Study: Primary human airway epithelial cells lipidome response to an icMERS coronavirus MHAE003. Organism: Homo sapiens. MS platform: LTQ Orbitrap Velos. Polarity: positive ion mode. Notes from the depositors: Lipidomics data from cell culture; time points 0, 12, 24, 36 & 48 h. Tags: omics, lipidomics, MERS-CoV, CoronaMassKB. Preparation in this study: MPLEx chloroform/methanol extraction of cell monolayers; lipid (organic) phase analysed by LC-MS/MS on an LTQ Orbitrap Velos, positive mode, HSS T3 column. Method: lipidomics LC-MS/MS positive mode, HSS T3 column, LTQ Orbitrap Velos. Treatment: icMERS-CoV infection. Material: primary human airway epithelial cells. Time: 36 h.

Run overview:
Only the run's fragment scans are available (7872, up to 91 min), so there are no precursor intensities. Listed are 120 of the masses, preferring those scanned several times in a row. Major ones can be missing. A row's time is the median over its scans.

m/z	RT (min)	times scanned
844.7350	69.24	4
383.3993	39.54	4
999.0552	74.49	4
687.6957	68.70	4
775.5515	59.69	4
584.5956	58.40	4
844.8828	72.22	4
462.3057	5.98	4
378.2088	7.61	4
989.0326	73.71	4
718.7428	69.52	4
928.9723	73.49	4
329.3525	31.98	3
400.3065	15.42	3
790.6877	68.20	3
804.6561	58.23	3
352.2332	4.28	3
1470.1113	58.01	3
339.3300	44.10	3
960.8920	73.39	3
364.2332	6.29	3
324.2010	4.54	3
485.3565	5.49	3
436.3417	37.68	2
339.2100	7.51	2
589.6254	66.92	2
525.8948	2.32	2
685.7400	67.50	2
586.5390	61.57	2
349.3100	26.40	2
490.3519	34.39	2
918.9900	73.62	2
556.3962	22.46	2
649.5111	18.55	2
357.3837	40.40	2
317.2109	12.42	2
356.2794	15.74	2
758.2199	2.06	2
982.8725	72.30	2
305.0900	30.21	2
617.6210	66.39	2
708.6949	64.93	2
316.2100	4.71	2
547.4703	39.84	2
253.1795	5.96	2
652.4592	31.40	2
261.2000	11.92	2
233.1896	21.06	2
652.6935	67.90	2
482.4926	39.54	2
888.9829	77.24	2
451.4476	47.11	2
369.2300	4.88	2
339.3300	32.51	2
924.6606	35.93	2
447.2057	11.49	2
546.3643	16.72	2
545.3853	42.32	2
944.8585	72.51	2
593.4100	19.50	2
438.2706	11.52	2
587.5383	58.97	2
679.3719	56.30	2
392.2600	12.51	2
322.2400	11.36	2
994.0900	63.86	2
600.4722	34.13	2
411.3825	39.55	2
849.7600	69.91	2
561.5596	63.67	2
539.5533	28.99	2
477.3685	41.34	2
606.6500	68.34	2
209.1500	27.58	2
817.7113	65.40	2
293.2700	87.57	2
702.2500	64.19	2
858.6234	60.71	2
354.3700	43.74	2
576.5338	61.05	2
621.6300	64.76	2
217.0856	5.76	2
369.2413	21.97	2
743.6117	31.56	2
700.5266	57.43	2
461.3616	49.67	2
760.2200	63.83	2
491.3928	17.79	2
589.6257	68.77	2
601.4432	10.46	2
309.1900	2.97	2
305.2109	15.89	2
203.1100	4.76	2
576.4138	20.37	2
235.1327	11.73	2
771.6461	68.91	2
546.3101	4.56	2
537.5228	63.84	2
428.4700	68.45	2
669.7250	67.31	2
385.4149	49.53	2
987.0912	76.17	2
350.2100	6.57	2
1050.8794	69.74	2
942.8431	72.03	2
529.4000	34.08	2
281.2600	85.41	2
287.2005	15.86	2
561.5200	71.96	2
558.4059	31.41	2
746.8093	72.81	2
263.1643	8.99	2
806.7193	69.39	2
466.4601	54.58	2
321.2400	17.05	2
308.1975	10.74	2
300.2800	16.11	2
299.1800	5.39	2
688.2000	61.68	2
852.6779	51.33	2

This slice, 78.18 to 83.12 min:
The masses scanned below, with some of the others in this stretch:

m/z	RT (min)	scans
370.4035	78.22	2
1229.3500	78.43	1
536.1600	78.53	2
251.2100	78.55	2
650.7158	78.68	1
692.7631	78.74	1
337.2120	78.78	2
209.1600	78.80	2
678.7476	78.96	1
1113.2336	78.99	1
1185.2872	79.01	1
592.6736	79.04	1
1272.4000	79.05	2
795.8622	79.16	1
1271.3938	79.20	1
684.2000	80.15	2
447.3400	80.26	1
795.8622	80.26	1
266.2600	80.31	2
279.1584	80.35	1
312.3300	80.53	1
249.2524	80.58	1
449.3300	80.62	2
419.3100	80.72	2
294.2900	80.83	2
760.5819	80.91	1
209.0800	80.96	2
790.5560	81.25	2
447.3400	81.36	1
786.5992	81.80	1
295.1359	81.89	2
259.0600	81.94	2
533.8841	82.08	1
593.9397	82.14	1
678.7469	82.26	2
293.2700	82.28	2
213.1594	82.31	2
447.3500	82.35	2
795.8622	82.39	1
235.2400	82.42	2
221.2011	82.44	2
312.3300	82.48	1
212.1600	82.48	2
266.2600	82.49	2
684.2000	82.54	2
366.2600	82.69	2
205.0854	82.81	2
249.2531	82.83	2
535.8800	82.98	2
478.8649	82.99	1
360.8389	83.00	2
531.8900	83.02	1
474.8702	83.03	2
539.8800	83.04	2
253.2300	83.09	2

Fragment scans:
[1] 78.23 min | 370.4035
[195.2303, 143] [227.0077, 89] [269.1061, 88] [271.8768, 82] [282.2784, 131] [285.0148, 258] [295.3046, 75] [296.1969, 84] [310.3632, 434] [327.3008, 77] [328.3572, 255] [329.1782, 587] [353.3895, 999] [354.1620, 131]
Ion formula probably C24H52NO+. Some main peaks are unassigned, so the spectrum may be mixed.

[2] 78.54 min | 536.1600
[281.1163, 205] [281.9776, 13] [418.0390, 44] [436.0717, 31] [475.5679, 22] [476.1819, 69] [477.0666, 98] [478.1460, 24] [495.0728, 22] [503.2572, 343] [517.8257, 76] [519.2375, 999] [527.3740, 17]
Likely siloxane background ion. A better scan would help confirm this. Estimated probability 0.93.

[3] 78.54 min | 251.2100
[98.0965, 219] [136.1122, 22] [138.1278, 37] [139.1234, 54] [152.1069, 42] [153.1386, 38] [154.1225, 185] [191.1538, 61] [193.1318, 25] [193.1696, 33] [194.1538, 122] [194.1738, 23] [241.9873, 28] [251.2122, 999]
Formula candidates: C15H27N2O+, score 0.74. Top candidate: [M+H]+ of C15H26N2O. Assuming C15H27N2O+: fragments: 194.1538 C12H20NO+, 193.1696 C12H21N2+, 191.1538 C12H19N2+, 154.1225 C9H16NO+, 153.1386 C9H17N2+, 152.1069 C9H14NO+, 139.1234 C8H15N2+, 138.1278 C9H16N+, 136.1122 C9H14N+, 98.0965 C6H12N+. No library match.

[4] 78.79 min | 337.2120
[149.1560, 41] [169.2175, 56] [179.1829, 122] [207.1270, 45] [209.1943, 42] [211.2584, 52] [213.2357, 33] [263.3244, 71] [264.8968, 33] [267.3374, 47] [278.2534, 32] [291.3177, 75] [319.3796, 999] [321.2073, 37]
Ion formula probably C18H29N2O4+. Some main peaks are unassigned, so the spectrum may be mixed.

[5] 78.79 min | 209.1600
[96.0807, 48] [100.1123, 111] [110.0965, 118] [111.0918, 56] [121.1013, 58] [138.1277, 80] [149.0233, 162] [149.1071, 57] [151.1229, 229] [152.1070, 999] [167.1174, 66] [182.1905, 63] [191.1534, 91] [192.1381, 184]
No confident formula. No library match.

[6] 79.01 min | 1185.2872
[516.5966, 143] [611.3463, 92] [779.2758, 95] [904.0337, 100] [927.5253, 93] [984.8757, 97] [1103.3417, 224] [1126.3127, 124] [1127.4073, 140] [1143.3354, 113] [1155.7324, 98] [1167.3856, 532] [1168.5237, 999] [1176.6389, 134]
Ion formula probably C54H57O30+.

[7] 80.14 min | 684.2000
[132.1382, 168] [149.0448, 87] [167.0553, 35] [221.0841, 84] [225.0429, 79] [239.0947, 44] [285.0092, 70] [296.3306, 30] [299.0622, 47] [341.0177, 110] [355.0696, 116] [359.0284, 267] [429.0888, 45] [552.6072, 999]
Likely siloxane background ion. Estimated probability 0.95.

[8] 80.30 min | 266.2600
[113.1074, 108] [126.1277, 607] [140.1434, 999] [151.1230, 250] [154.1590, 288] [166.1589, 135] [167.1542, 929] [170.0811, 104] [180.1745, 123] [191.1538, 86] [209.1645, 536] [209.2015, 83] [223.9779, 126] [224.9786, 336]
By mass alone: 167.1542 C10H19N2+, 166.1589 C11H20N+, 154.1590 C10H20N+, 151.1230 C9H15N2+, 140.1434 C9H18N+, 126.1277 C8H16N+, 113.1074 C6H13N2+. No confident formula. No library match.

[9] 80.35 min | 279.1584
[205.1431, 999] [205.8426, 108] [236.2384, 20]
Ion formula probably C16H23O4+.

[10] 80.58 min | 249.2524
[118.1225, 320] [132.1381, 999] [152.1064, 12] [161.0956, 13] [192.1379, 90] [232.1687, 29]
By mass alone: 132.1381 C7H18NO+, 118.1225 C6H16NO+. No confident formula. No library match.

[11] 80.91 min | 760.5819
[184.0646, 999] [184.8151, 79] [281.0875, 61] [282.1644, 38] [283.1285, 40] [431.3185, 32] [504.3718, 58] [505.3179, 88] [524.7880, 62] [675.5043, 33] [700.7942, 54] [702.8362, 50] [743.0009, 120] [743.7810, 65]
Ion formula probably C42H83NO8P+. Estimated probability 0.86. Class: Glycerophospholipids.

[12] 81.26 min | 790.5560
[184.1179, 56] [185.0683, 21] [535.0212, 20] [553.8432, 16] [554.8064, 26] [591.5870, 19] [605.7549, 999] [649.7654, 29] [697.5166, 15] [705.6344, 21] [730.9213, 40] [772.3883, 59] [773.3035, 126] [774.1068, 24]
Composition C42H81NO10P+; not identified further. A better scan would help confirm this. Some main peaks are unassigned, so the spectrum may be mixed.

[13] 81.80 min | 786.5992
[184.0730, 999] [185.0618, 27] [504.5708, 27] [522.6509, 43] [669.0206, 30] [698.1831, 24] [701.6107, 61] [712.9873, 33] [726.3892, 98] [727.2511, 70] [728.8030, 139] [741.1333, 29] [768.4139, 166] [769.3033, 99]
PC 36:2, C44H84NO8P, [M+H]+; phosphatidylcholine by its class-specific fragments.
Annotated peaks:
  184.0730 C5H15NO4P+

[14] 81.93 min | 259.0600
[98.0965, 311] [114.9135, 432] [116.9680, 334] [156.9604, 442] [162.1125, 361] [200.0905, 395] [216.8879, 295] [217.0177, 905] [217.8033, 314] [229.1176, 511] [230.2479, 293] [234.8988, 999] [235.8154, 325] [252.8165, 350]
By mass alone: 98.0965 C6H12N+. No confident formula. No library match.

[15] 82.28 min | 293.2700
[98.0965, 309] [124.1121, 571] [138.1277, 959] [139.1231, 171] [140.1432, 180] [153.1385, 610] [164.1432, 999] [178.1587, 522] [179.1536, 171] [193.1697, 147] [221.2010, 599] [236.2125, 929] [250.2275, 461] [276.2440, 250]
Precursor loses NH3 to 276.2440. Formula candidates: C17H33N4+, score 0.87. Top candidate: [M+H]+ of C17H32N4. Assuming C17H33N4+: assigned product ions: 276.2440 C17H30N3+, 250.2275 C15H28N3+, 236.2125 C14H26N3+, 221.2010 C14H25N2+, 193.1697 C12H21N2+, 179.1536 C11H19N2+, 178.1587 C12H20N+, 164.1432 C11H18N+, 153.1385 C9H17N2+, 140.1432 C9H18N+, 139.1231 C8H15N2+, 138.1277 C9H16N+, 124.1121 C8H14N+, 98.0965 C6H12N+. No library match.

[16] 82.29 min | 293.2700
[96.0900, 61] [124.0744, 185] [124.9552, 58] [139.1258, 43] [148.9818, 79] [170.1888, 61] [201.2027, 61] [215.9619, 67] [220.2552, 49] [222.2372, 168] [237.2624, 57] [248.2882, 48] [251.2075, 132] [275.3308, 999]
Composition C17H33N4+; not identified further. A better scan would help confirm this. Some main peaks are unassigned, so the spectrum may be mixed.

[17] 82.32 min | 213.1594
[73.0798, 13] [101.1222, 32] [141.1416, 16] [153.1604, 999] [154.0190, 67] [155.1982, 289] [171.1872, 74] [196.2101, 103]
Composition C11H21N2O2+; not identified further. A better scan would help confirm this.

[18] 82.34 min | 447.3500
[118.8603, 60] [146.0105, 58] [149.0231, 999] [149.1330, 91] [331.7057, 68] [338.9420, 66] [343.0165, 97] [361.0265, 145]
By mass alone: 149.1330 C11H17+. Formula candidates: C25H51O4S+, score 0.08. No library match.

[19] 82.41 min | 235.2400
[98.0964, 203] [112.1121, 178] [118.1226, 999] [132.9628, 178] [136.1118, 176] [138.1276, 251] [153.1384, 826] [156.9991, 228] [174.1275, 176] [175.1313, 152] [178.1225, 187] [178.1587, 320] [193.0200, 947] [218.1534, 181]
Possibly a dimer of the ion at 118.1226. No confident formula. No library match.

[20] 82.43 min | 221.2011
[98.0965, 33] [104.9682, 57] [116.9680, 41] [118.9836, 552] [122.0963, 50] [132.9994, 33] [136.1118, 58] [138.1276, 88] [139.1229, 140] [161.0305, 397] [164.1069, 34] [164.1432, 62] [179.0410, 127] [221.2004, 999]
Ion formula probably C14H25N2+. This ion alone may not settle the call.

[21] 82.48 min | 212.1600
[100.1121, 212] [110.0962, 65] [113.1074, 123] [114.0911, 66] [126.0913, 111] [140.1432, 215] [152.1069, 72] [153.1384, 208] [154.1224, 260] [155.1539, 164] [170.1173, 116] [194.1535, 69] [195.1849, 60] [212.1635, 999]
No confident formula. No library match.

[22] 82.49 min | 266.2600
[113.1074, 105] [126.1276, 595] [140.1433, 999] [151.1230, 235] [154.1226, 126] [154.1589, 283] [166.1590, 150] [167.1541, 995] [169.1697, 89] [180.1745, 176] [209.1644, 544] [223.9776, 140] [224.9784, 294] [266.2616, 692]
By mass alone: 169.1697 C10H21N2+, 167.1541 C10H19N2+, 166.1590 C11H20N+, 154.1589 C10H20N+, 151.1230 C9H15N2+, 140.1433 C9H18N+, 126.1276 C8H16N+, 113.1074 C6H13N2+. No confident formula. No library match.

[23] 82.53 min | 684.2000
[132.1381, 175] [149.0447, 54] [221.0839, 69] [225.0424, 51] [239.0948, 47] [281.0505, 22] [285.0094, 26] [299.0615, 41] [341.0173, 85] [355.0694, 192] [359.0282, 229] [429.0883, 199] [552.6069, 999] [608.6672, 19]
Likely siloxane background ion. Estimated probability 0.95.

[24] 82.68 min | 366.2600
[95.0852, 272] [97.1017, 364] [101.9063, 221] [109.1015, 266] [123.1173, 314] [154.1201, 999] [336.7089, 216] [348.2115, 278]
By mass alone: 123.1173 C9H15+, 109.1015 C8H13+, 97.1017 C7H13+, 95.0852 C7H11+. No confident formula. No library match.

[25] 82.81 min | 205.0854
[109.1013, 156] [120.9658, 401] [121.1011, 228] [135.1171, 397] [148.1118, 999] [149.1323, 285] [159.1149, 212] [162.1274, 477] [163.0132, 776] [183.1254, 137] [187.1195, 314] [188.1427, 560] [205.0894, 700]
By mass alone: 121.1011 C9H13+, 109.1013 C8H13+. No confident formula. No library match.

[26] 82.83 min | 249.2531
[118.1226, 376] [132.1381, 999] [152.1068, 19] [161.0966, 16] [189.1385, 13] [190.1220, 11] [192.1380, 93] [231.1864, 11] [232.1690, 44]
By mass alone: 132.1381 C7H18NO+, 118.1226 C6H16NO+. No confident formula. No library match.

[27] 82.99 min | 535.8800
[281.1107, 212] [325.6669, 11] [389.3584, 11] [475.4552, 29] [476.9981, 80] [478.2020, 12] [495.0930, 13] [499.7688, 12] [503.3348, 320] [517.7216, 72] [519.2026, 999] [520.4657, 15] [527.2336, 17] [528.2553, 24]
Likely siloxane background ion. A better scan would help confirm this. Estimated probability 0.93.

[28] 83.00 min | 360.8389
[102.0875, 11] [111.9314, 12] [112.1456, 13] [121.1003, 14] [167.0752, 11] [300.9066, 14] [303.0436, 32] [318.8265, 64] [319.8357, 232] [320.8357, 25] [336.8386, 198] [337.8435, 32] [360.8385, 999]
Likely inorganic or metal-containing ion. Estimated probability 0.80.

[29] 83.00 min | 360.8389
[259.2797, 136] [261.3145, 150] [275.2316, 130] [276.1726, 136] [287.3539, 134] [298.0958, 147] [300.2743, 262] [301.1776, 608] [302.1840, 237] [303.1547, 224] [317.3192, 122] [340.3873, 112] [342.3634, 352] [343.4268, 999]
Likely inorganic or metal-containing ion. A better scan would help confirm this. Estimated probability 0.78.

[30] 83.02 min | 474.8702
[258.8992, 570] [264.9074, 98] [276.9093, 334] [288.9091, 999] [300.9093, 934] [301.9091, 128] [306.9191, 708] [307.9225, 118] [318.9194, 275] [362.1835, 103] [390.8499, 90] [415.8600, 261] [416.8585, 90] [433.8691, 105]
Likely inorganic or metal-containing ion. Estimated probability 0.80.

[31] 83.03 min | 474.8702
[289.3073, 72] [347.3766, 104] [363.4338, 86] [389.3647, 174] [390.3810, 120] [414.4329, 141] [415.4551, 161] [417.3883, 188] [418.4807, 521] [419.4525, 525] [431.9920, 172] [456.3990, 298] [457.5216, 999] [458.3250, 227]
Likely inorganic or metal-containing ion. A better scan would help confirm this. Estimated probability 0.78.

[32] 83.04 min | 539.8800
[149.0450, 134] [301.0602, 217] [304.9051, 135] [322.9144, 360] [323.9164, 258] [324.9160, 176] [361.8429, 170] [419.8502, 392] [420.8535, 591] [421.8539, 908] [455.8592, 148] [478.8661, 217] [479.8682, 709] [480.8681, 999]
Likely inorganic or metal-containing ion. Estimated probability 0.80.

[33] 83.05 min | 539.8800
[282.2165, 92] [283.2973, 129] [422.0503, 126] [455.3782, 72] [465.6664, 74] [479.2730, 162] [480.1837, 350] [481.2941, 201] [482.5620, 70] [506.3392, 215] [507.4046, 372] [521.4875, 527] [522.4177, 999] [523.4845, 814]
Likely inorganic or metal-containing ion. A better scan would help confirm this. Estimated probability 0.78.

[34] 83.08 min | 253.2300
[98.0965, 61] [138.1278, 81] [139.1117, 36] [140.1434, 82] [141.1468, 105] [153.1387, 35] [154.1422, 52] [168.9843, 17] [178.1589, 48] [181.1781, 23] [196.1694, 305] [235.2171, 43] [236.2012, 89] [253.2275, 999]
No confident formula. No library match.

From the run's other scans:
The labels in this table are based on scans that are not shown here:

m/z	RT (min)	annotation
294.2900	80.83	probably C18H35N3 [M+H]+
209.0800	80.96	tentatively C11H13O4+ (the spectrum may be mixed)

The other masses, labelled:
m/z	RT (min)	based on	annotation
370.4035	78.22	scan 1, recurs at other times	tentatively C24H52NO+ (the spectrum may be mixed) (perhaps background, or a peak's tail)
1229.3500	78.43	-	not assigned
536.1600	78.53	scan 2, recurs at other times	probably a siloxane background ion (perhaps background, or a peak's tail)
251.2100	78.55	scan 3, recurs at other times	not assigned (perhaps background, or a peak's tail)
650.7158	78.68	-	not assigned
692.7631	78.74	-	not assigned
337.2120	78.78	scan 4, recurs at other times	tentatively C18H29N2O4+ (the spectrum may be mixed) (perhaps background, or a peak's tail)
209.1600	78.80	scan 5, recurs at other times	not assigned (perhaps background, or a peak's tail)
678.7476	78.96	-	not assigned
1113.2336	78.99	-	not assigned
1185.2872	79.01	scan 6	tentatively C54H57O30+
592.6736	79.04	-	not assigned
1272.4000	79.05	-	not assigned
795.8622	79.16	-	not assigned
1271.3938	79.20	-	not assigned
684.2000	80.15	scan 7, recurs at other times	probably a siloxane background ion (perhaps background, or a peak's tail)
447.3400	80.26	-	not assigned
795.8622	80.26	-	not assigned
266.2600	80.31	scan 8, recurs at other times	not assigned (perhaps background, or a peak's tail)
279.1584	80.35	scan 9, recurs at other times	tentatively C16H23O4+ (perhaps background, or a peak's tail)
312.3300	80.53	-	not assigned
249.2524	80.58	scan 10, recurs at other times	not assigned (perhaps background, or a peak's tail)
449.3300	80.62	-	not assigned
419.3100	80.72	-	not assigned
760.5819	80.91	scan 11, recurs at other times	tentatively C42H83NO8P+ (perhaps background, or a peak's tail)
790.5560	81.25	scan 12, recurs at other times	probably C42H81NO10P+ (the spectrum may be mixed) (perhaps background, or a peak's tail)
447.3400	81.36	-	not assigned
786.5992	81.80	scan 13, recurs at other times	PC 36:2, C44H84NO8P [M+H]+ (perhaps background, or a peak's tail)
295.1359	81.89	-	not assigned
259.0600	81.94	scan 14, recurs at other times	not assigned (perhaps background, or a peak's tail)
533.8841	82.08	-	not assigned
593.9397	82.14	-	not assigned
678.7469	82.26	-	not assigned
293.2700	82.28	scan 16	probably C17H33N4+ (the spectrum may be mixed)
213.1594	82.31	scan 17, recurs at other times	probably C11H21N2O2+ (perhaps background, or a peak's tail)
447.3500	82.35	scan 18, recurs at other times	not assigned (perhaps background, or a peak's tail)
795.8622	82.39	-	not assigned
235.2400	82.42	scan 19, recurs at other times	not assigned (perhaps background, or a peak's tail)
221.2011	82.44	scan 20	tentatively C14H25N2+
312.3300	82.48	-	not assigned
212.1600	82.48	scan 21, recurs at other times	not assigned (perhaps background, or a peak's tail)
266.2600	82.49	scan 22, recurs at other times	not assigned (perhaps background, or a peak's tail)
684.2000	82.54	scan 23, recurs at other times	probably a siloxane background ion (perhaps background, or a peak's tail)
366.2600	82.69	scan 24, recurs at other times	not assigned (perhaps background, or a peak's tail)
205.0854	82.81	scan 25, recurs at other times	not assigned (perhaps background, or a peak's tail)
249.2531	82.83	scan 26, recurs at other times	not assigned (perhaps background, or a peak's tail)
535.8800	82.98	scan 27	probably a siloxane background ion
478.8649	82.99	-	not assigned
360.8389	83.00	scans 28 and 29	probably an inorganic or metal-containing ion
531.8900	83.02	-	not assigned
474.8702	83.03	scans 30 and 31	probably an inorganic or metal-containing ion
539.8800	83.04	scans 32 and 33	probably an inorganic or metal-containing ion
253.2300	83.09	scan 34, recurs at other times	not assigned (perhaps background, or a peak's tail)